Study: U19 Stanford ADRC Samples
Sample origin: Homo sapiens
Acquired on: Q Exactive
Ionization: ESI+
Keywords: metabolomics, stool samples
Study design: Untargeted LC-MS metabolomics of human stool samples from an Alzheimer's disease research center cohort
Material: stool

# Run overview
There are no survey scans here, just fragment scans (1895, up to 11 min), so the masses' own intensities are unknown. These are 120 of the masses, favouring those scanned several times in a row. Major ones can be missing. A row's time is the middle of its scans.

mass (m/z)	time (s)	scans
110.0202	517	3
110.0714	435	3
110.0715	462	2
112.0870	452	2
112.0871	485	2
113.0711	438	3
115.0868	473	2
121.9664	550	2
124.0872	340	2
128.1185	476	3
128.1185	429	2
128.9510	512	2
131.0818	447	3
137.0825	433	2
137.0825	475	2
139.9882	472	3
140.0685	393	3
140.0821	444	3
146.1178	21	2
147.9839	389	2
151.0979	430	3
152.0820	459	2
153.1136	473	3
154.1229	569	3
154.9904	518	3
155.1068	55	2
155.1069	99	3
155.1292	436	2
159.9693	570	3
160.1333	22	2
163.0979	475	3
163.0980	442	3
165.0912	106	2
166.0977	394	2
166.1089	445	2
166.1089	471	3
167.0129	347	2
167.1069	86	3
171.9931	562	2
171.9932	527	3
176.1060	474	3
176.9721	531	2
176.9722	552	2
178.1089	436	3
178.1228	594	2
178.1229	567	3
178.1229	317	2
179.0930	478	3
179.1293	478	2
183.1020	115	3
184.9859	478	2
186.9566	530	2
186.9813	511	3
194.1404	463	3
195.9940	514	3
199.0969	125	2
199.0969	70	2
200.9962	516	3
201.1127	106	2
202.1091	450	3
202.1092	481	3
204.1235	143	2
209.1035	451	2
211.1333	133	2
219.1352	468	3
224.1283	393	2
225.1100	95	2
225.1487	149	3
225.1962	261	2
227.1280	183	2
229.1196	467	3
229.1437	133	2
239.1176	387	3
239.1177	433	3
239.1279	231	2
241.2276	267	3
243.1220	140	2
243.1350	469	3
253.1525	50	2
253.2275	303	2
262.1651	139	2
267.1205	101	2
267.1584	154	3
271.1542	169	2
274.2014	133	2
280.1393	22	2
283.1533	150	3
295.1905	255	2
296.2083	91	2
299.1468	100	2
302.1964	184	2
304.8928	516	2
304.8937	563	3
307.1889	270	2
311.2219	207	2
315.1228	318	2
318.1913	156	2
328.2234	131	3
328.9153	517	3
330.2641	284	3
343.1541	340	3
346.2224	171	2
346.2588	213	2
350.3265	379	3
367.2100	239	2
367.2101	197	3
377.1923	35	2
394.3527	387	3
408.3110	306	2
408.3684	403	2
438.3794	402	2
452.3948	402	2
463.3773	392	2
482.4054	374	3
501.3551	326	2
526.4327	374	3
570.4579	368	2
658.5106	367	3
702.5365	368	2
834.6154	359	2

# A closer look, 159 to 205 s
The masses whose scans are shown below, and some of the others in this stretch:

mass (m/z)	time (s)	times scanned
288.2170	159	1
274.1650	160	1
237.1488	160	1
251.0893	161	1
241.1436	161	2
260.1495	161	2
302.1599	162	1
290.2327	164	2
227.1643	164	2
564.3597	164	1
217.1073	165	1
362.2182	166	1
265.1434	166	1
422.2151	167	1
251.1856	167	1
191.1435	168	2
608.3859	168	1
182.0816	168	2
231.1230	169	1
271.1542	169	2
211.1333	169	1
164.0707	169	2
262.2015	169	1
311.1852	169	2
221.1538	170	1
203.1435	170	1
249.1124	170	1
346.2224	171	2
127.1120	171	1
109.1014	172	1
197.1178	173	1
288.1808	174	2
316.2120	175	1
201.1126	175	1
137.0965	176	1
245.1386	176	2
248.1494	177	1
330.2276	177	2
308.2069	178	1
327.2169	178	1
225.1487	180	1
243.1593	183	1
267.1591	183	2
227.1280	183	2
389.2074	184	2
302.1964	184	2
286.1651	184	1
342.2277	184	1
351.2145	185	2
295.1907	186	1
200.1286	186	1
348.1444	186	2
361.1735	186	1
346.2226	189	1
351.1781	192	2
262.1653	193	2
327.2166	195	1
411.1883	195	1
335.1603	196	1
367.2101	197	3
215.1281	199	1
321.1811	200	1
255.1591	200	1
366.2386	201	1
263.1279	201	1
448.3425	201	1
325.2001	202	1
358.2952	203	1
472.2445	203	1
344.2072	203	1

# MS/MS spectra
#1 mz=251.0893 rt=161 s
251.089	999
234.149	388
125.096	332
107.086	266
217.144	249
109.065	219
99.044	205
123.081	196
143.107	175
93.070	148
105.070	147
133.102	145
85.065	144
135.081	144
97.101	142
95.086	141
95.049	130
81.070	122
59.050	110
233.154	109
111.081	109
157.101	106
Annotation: Low-mass fragments fit 143.107 C8H15O2+, 135.081 C9H11O+, 125.096 C8H13O+, 123.081 C8H11O+, 111.081 C7H11O+, 109.065 C7H9O+, 107.086 C8H11+, 105.070 C8H9+, 99.044 C5H7O2+, 97.101 C7H13+, 95.086 C7H11+, 95.049 C6H7O+, 93.070 C7H9+, 85.065 C5H9O+, 81.070 C6H9+, 59.050 C3H7O+. No confident formula. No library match.

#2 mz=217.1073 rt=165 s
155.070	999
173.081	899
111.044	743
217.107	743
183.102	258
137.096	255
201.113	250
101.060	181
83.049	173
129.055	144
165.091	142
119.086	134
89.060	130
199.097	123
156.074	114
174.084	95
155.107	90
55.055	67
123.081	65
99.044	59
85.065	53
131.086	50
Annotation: Ion formula C10H17O5+; adduct and structure open.
Fragment ions:
  m/z 55.055 C4H7+
  m/z 83.049 C5H7O+
  m/z 85.065 C5H9O+
  m/z 89.060 C4H9O2+
  m/z 99.044 C5H7O2+
  m/z 101.060 C5H9O2+
  m/z 111.044 C6H7O2+
  m/z 119.086 C9H11+
  m/z 123.081 C8H11O+
  m/z 129.055 C6H9O3+
  m/z 137.096 C9H13O+
  m/z 155.070 C8H11O3+
  m/z 155.107 C9H15O2+
  m/z 173.081 C8H13O4+
  m/z 199.097 C10H15O4+
  m/z 217.107 C10H17O5+ precursor

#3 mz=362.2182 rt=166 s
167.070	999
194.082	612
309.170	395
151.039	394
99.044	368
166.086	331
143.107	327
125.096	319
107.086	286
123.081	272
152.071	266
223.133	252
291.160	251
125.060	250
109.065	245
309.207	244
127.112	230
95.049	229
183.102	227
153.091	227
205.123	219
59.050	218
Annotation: Candidate ion formulas, none certain: C17H32NO7+ 0.52. If C17H32NO7+: fragment formulas: 309.170 C17H25O5+, 291.160 C17H23O4+, 194.082 C10H12NO3+, 183.102 C10H15O3+, 167.070 C9H11O3+, 166.086 C9H12NO2+, 153.091 C9H13O2+, 152.071 C8H10NO2+, 151.039 C8H7O3+, 143.107 C8H15O2+, 127.112 C8H15O+, 125.096 C8H13O+, 125.060 C7H9O2+, 123.081 C8H11O+, 109.065 C7H9O+, 107.086 C8H11+, 99.044 C5H7O2+, 95.049 C6H7O+, 59.050 C3H7O+. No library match.

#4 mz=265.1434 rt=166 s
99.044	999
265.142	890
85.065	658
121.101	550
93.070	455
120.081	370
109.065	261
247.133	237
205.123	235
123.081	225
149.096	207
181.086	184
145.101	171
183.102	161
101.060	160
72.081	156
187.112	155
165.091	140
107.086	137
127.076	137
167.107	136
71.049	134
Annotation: Level 4: C15H21O4+.
Fragment ions:
  m/z 71.049 C4H7O+
  m/z 85.065 C5H9O+
  m/z 93.070 C7H9+
  m/z 99.044 C5H7O2+
  m/z 101.060 C5H9O2+
  m/z 107.086 C8H11+
  m/z 109.065 C7H9O+
  m/z 121.101 C9H13+
  m/z 123.081 C8H11O+
  m/z 127.076 C7H11O2+
  m/z 145.101 C11H13+
  m/z 149.096 C10H13O+
  m/z 165.091 C10H13O2+
  m/z 167.107 C10H15O2+
  m/z 181.086 C10H13O3+
  m/z 183.102 C10H15O3+
  m/z 187.112 C13H15O+
  m/z 205.123 C13H17O2+
  m/z 247.133 C15H19O3+
  m/z 265.142 C15H21O4+ precursor

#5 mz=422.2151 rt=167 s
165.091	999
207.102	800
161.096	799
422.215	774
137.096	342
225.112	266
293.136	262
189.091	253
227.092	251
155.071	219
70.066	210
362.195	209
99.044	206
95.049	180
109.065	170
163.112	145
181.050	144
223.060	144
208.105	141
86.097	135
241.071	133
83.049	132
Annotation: Ion formula probably C20H33NNaO7+. Another ion of the same compound would help confirm this.
Fragment ions:
  m/z 70.066 C4H8N+
  m/z 83.049 C5H7O+
  m/z 86.097 C5H12N+
  m/z 95.049 C6H7O+
  m/z 99.044 C5H7O2+
  m/z 109.065 C7H9O+
  m/z 137.096 C9H13O+
  m/z 155.071 C8H11O3+
  m/z 161.096 C11H13O+
  m/z 163.112 C11H15O+
  m/z 165.091 C10H13O2+
  m/z 181.050 C9H9O4+
  m/z 189.091 C12H13O2+
  m/z 207.102 C12H15O3+
  m/z 223.060 C11H11O5+
  m/z 225.112 C12H17O4+
  m/z 227.092 C11H15O5+
  m/z 241.071 C11H13O6+
  m/z 293.136 C14H22NaO5+
  m/z 362.195 C18H29NNaO5+
  m/z 422.215 C20H33NNaO7+ precursor

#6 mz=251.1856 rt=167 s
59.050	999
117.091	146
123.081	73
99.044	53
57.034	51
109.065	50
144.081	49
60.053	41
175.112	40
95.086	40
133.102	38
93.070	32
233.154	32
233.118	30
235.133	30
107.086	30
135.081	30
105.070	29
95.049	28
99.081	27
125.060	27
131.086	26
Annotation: Likely formula C12H26O5 ([M+H]+, ion C12H27O5+).
Fragment ions:
  m/z 57.034 C3H5O+
  m/z 59.050 C3H7O+
  m/z 95.086 C7H11+
  m/z 99.044 C5H7O2+
  m/z 109.065 C7H9O+
  m/z 117.091 C6H13O2+
  m/z 123.081 C8H11O+
Possible structures for C12H26O5 [M+H]+ (probability):
  Tetrapropylene glycol, CC(O)COC(C)COC(C)COC(C)CO: 0.48
  CC(O)COCC(C)OC(C)COCC(C)O: 0.05
  1-[2-[2-(2-hydroxypropoxy)propoxy]propoxy]propan-2-ol, CC(O)COCC(C)OCC(C)OCC(C)O: 0.04
  CC(O)COC(C)COCC(C)OCC(C)O: 0.04
  something else: 0.39

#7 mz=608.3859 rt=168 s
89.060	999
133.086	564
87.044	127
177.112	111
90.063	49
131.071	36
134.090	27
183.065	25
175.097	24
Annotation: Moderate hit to HO-PEG13-OH, OCCOCCOCCOCCOCCOCCOCCOCCOCCOCCOCCOCCOCCO; C26H54O14 as [M+NH4]+. The formula is firmer than the structure.
Fragment ions:
  m/z 87.044 C4H7O2+
  m/z 89.060 C4H9O2+
  m/z 133.086 C6H13O3+
  m/z 177.112 C8H17O4+

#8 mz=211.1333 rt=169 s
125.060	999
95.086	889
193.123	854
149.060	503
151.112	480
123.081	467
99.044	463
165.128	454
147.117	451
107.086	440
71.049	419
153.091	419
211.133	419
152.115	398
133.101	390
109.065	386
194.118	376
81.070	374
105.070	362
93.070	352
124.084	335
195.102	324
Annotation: Ion formula C12H19O3+; adduct and structure open.
Fragment ions:
  m/z 71.049 C4H7O+
  m/z 81.070 C6H9+
  m/z 93.070 C7H9+
  m/z 95.086 C7H11+
  m/z 99.044 C5H7O2+
  m/z 105.070 C8H9+
  m/z 107.086 C8H11+
  m/z 109.065 C7H9O+
  m/z 123.081 C8H11O+
  m/z 125.060 C7H9O2+
  m/z 133.101 C10H13+
  m/z 147.117 C11H15+
  m/z 149.060 C9H9O2+
  m/z 151.112 C10H15O+
  m/z 153.091 C9H13O2+
  m/z 165.128 C11H17O+
  m/z 193.123 C12H17O2+
  m/z 195.102 C11H15O3+
  m/z 211.133 C12H19O3+ precursor

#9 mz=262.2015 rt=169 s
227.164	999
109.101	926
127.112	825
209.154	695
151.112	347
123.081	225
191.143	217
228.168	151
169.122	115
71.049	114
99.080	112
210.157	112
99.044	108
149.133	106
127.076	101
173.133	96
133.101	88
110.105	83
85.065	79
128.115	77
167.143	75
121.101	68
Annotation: Likely formula C13H24O4 ([M+NH4]+, ion C13H28NO4+).
Fragment ions:
  m/z 71.049 C4H7O+
  m/z 85.065 C5H9O+
  m/z 99.044 C5H7O2+
  m/z 99.080 C6H11O+
  m/z 109.101 C8H13+
  m/z 121.101 C9H13+
  m/z 123.081 C8H11O+
  m/z 127.076 C7H11O2+
  m/z 127.112 C8H15O+
  m/z 133.101 C10H13+
  m/z 149.133 C11H17+
  m/z 151.112 C10H15O+
  m/z 167.143 C11H19O+
  m/z 169.122 C10H17O2+
  m/z 173.133 C13H17+
  m/z 191.143 C13H19O+
  m/z 209.154 C13H21O2+
  m/z 227.164 C13H23O3+
Possible structures for C13H24O4 [M+NH4]+ (probability):
  CC(=O)CCC(O)C1(C)CCC(C(C)(C)O)O1: 0.11
  something else: 0.89

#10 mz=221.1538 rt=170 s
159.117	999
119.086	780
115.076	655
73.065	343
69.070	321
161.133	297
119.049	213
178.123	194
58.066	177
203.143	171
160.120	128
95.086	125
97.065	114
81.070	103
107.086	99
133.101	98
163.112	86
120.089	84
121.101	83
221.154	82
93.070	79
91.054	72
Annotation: Ion formula C14H21O2+; adduct and structure open.
Fragment ions:
  m/z 69.070 C5H9+
  m/z 73.065 C4H9O+
  m/z 81.070 C6H9+
  m/z 91.054 C7H7+
  m/z 93.070 C7H9+
  m/z 95.086 C7H11+
  m/z 97.065 C6H9O+
  m/z 107.086 C8H11+
  m/z 115.076 C6H11O2+
  m/z 119.049 C8H7O+
  m/z 119.086 C9H11+
  m/z 121.101 C9H13+
  m/z 133.101 C10H13+
  m/z 159.117 C12H15+
  m/z 161.133 C12H17+
  m/z 163.112 C11H15O+
  m/z 203.143 C14H19O+
  m/z 221.154 C14H21O2+ precursor

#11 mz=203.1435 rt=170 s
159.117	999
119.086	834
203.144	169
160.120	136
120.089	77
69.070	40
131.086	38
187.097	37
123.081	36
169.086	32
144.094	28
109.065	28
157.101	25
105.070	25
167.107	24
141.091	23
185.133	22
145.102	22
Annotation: Ion formula C14H19O+; adduct and structure open.
Fragment ions:
  m/z 119.086 C9H11+
  m/z 159.117 C12H15+
  m/z 203.144 C14H19O+ precursor

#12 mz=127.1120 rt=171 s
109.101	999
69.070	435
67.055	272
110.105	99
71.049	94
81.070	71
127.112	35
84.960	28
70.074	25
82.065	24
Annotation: Ion formula C8H15O+; adduct and structure open.
Fragment ions:
  m/z 67.055 C5H7+
  m/z 69.070 C5H9+
  m/z 71.049 C4H7O+
  m/z 81.070 C6H9+
  m/z 109.101 C8H13+
  m/z 127.112 C8H15O+ precursor

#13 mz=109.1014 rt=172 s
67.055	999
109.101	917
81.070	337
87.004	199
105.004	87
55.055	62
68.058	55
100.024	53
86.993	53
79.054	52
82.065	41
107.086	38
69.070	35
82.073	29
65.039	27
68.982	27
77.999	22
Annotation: Ion formula C8H13+; adduct and structure open.
Fragment ions:
  m/z 55.055 C4H7+
  m/z 67.055 C5H7+
  m/z 79.054 C6H7+
  m/z 81.070 C6H9+
  m/z 109.101 C8H13+ precursor

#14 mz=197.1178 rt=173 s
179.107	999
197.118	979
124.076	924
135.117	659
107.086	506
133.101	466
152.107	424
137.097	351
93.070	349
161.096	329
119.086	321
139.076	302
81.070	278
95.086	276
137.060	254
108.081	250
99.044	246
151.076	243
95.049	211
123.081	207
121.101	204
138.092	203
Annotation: Ion formula C11H17O3+; adduct and structure open. May be an in-source fragment.
Fragment ions:
  m/z 81.070 C6H9+
  m/z 93.070 C7H9+
  m/z 95.049 C6H7O+
  m/z 95.086 C7H11+
  m/z 99.044 C5H7O2+
  m/z 107.086 C8H11+
  m/z 119.086 C9H11+
  m/z 121.101 C9H13+
  m/z 123.081 C8H11O+
  m/z 133.101 C10H13+
  m/z 135.117 C10H15+
  m/z 137.060 C8H9O2+
  m/z 137.097 C9H13O+
  m/z 139.076 C8H11O2+
  m/z 151.076 C9H11O2+
  m/z 161.096 C11H13O+
  m/z 179.107 C11H15O2+
  m/z 197.118 C11H17O3+ precursor

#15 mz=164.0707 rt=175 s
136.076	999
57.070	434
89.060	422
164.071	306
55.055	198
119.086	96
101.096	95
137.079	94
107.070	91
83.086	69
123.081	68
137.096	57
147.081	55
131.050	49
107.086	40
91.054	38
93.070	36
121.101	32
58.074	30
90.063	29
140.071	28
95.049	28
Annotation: Ion formula C9H10NO2+; adduct and structure open.
Fragment ions:
  m/z 55.055 C4H7+
  m/z 136.076 C8H10NO+
  m/z 164.071 C9H10NO2+ precursor

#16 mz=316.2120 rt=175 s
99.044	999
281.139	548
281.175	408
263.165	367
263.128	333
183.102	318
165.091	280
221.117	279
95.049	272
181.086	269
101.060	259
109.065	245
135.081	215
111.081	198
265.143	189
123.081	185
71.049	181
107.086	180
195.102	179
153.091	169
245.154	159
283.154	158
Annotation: Likely formula C16H26O5 ([M+NH4]+, ion C16H30NO5+).
Fragment ions:
  m/z 71.049 C4H7O+
  m/z 95.049 C6H7O+
  m/z 99.044 C5H7O2+
  m/z 101.060 C5H9O2+
  m/z 107.086 C8H11+
  m/z 109.065 C7H9O+
  m/z 111.081 C7H11O+
  m/z 123.081 C8H11O+
  m/z 135.081 C9H11O+
  m/z 153.091 C9H13O2+
  m/z 165.091 C10H13O2+
  m/z 183.102 C10H15O3+
  m/z 221.117 C13H17O3+
  m/z 245.154 C16H21O2+
  m/z 263.165 C16H23O3+
  m/z 281.175 C16H25O4+

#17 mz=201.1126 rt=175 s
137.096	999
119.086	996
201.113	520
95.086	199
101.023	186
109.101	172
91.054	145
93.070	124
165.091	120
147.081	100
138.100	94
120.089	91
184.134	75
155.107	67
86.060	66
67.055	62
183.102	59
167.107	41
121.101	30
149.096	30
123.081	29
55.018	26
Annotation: Ion formula C10H17O4+; adduct and structure open.
Fragment ions:
  m/z 67.055 C5H7+
  m/z 91.054 C7H7+
  m/z 93.070 C7H9+
  m/z 95.086 C7H11+
  m/z 101.023 C4H5O3+
  m/z 109.101 C8H13+
  m/z 119.086 C9H11+
  m/z 137.096 C9H13O+
  m/z 147.081 C10H11O+
  m/z 155.107 C9H15O2+
  m/z 165.091 C10H13O2+
  m/z 183.102 C10H15O3+
  m/z 201.113 C10H17O4+ precursor

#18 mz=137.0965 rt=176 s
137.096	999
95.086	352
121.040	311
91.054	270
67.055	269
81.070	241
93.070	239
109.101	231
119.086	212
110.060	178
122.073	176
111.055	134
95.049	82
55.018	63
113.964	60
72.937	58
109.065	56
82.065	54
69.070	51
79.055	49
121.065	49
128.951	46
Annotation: Likely formula C9H12O ([M+H]+, ion C9H13O+).
Fragment ions:
  m/z 55.018 C3H3O+
  m/z 67.055 C5H7+
  m/z 69.070 C5H9+
  m/z 79.055 C6H7+
  m/z 81.070 C6H9+
  m/z 91.054 C7H7+
  m/z 93.070 C7H9+
  m/z 95.049 C6H7O+
  m/z 95.086 C7H11+
  m/z 109.065 C7H9O+
  m/z 109.101 C8H13+
  m/z 119.086 C9H11+
  m/z 121.065 C8H9O+
  m/z 122.073 C8H10O+•
  m/z 137.096 C9H13O+ precursor

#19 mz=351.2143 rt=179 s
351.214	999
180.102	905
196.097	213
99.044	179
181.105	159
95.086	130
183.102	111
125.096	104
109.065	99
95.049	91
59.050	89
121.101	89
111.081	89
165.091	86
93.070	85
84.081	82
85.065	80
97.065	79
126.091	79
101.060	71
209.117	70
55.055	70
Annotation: Ion formula probably C18H32NaO5+. May be an in-source fragment.

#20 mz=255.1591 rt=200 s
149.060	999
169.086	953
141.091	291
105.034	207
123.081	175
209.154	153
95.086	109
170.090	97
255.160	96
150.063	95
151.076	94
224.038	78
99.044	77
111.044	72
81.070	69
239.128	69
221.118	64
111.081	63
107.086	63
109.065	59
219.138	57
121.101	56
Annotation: Likely formula C14H22O4 ([M+H]+, ion C14H23O4+).
Fragment ions:
  m/z 81.070 C6H9+
  m/z 95.086 C7H11+
  m/z 99.044 C5H7O2+
  m/z 105.034 C7H5O+
  m/z 107.086 C8H11+
  m/z 109.065 C7H9O+
  m/z 111.044 C6H7O2+
  m/z 111.081 C7H11O+
  m/z 121.101 C9H13+
  m/z 123.081 C8H11O+
  m/z 141.091 C8H13O2+
  m/z 151.076 C9H11O2+
  m/z 169.086 C9H13O3+
  m/z 209.154 C13H21O2+
  m/z 219.138 C14H19O2+
  m/z 221.118 C13H17O3+
  m/z 239.128 C13H19O4+
  m/z 255.160 C14H23O4+ precursor

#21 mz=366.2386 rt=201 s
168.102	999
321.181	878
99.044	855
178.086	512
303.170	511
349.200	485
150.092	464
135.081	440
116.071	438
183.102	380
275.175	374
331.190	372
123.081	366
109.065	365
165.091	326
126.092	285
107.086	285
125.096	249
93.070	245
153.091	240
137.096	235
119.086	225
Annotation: Precursor loses C2H7N to 321.181, C3H9NO2 to 275.175. Candidate ion formulas, none certain: C19H32N3O4+ 0.71. Top candidate: [M+H]+ of C19H31N3O4. If C19H32N3O4+: assigned ions: 321.181 C17H25N2O4+, 303.170 C17H23N2O3+, 275.175 C16H23N2O2+, 183.102 C10H15O3+, 178.086 C10H12NO2+, 168.102 C9H14NO2+, 165.091 C10H13O2+, 153.091 C9H13O2+, 150.092 C9H12NO+, 137.096 C9H13O+, 135.081 C9H11O+, 126.092 C7H12NO+, 125.096 C8H13O+, 123.081 C8H11O+, 119.086 C9H11+, 116.071 C5H10NO2+, 109.065 C7H9O+, 107.086 C8H11+, 99.044 C5H7O2+, 93.070 C7H9+. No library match.

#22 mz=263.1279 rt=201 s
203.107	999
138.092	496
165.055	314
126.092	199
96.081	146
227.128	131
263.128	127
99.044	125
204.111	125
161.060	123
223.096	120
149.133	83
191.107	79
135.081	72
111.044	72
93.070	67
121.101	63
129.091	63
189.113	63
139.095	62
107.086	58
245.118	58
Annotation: Ion formula probably C15H19O4+. Another ion of the same compound would help confirm this.
Fragment ions:
  m/z 93.070 C7H9+
  m/z 99.044 C5H7O2+
  m/z 107.086 C8H11+
  m/z 111.044 C6H7O2+
  m/z 121.101 C9H13+
  m/z 129.091 C7H13O2+
  m/z 135.081 C9H11O+
  m/z 149.133 C11H17+
  m/z 161.060 C10H9O2+
  m/z 165.055 C9H9O3+
  m/z 191.107 C12H15O2+
  m/z 203.107 C13H15O2+
  m/z 223.096 C12H15O4+
  m/z 245.118 C15H17O3+
  m/z 263.128 C15H19O4+ precursor

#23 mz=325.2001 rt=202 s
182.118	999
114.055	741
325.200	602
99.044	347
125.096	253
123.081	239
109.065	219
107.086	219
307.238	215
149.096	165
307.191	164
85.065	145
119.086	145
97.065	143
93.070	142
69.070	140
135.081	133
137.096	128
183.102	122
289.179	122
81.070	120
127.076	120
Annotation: Ion formula probably C18H29O5+. A better scan would help confirm this.
Fragment ions:
  m/z 69.070 C5H9+
  m/z 81.070 C6H9+
  m/z 85.065 C5H9O+
  m/z 93.070 C7H9+
  m/z 97.065 C6H9O+
  m/z 99.044 C5H7O2+
  m/z 107.086 C8H11+
  m/z 109.065 C7H9O+
  m/z 119.086 C9H11+
  m/z 123.081 C8H11O+
  m/z 125.096 C8H13O+
  m/z 127.076 C7H11O2+
  m/z 135.081 C9H11O+
  m/z 137.096 C9H13O+
  m/z 149.096 C10H13O+
  m/z 183.102 C10H15O3+
  m/z 289.179 C18H25O3+
  m/z 307.191 C18H27O4+
  m/z 325.200 C18H29O5+ precursor

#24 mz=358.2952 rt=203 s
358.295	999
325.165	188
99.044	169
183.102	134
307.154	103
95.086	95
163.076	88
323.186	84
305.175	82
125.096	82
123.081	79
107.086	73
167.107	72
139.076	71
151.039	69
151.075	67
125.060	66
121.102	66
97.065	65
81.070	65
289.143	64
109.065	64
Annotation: Low-mass fragments fit 125.096 C8H13O+, 125.060 C7H9O2+, 123.081 C8H11O+, 121.102 C9H13+, 109.065 C7H9O+, 107.086 C8H11+, 99.044 C5H7O2+, 97.065 C6H9O+, 95.086 C7H11+, 81.070 C6H9+. No confident formula. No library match.

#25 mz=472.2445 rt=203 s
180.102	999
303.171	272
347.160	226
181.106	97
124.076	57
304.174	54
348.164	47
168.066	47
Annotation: Likely formula C25H33N3O6 ([M+H]+, ion C25H34N3O6+). A better scan would help confirm this.
Fragment ions:
  m/z 124.076 C7H10NO+
  m/z 168.066 C8H10NO3+
  m/z 180.102 C10H14NO2+
  m/z 303.171 C17H23N2O3+
  m/z 347.160 C18H23N2O5+

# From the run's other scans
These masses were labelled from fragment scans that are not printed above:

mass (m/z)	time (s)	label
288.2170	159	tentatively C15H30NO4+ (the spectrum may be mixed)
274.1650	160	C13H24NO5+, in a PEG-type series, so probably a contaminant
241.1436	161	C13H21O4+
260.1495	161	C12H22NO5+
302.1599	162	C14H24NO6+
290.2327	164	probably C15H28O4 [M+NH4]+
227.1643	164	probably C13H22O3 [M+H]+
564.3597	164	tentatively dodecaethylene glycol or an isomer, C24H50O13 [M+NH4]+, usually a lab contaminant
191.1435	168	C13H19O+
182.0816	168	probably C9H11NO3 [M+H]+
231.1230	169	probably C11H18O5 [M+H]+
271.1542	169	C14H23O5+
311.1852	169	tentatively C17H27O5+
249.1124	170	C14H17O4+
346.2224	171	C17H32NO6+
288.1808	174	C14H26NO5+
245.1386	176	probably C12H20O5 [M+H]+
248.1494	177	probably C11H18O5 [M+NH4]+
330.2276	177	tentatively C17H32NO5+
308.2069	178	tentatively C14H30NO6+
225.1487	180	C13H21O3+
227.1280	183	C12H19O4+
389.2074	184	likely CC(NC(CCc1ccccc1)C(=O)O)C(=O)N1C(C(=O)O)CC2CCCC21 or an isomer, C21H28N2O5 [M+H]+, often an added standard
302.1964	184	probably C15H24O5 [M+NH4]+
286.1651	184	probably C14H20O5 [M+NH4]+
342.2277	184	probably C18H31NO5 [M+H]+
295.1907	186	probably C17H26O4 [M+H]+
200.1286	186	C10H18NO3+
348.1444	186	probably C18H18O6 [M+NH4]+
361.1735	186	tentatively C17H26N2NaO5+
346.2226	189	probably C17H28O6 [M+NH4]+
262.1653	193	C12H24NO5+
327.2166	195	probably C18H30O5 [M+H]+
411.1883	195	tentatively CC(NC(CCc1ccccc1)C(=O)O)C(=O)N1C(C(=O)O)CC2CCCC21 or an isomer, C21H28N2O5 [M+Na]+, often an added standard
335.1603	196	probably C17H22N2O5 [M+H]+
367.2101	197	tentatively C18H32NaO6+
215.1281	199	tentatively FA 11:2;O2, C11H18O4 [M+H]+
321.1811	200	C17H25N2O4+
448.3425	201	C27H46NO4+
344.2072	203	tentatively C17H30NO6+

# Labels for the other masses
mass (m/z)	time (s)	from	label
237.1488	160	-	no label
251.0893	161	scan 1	no label
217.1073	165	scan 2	C10H17O5+
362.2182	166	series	likely an ethoxylated polymer, one of a series with steps of C2H4O
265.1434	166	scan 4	C15H21O4+
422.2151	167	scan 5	tentatively C20H33NNaO7+
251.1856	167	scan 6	probably C12H26O5 [M+H]+
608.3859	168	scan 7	tentatively HO-PEG13-OH or an isomer, C26H54O14 [M+NH4]+, usually a lab contaminant
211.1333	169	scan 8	C12H19O3+
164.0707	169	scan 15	C9H10NO2+
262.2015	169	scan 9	probably C13H24O4 [M+NH4]+
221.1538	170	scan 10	C14H21O2+
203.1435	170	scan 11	C14H19O+
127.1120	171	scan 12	C8H15O+
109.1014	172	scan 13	C8H13+
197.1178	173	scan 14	C11H17O3+
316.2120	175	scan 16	probably C16H26O5 [M+NH4]+
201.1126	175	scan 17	C10H17O4+
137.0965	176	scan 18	probably C9H12O [M+H]+
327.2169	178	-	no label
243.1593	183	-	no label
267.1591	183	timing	probably [M+H-H2O]+ of the molecule that gives 302.1964 (C15H24O5)
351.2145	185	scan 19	tentatively C18H32NaO5+
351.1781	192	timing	probably [M+Na]+ of the molecule that gives 346.2226 (C17H28O6)
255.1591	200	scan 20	probably C14H22O4 [M+H]+
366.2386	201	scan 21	no label
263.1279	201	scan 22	tentatively C15H19O4+
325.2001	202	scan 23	tentatively C18H29O5+
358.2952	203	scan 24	no label
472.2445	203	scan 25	probably C25H33N3O6 [M+H]+

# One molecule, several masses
- At 184 s, 2 masses probably come from one molecule, C15H24O5: 302.1964 [M+NH4]+ and 267.1591 [M+H-H2O]+.
- At 189 s, 2 masses probably come from one molecule, C17H28O6: 346.2226 [M+NH4]+ and 351.1781 [M+Na]+.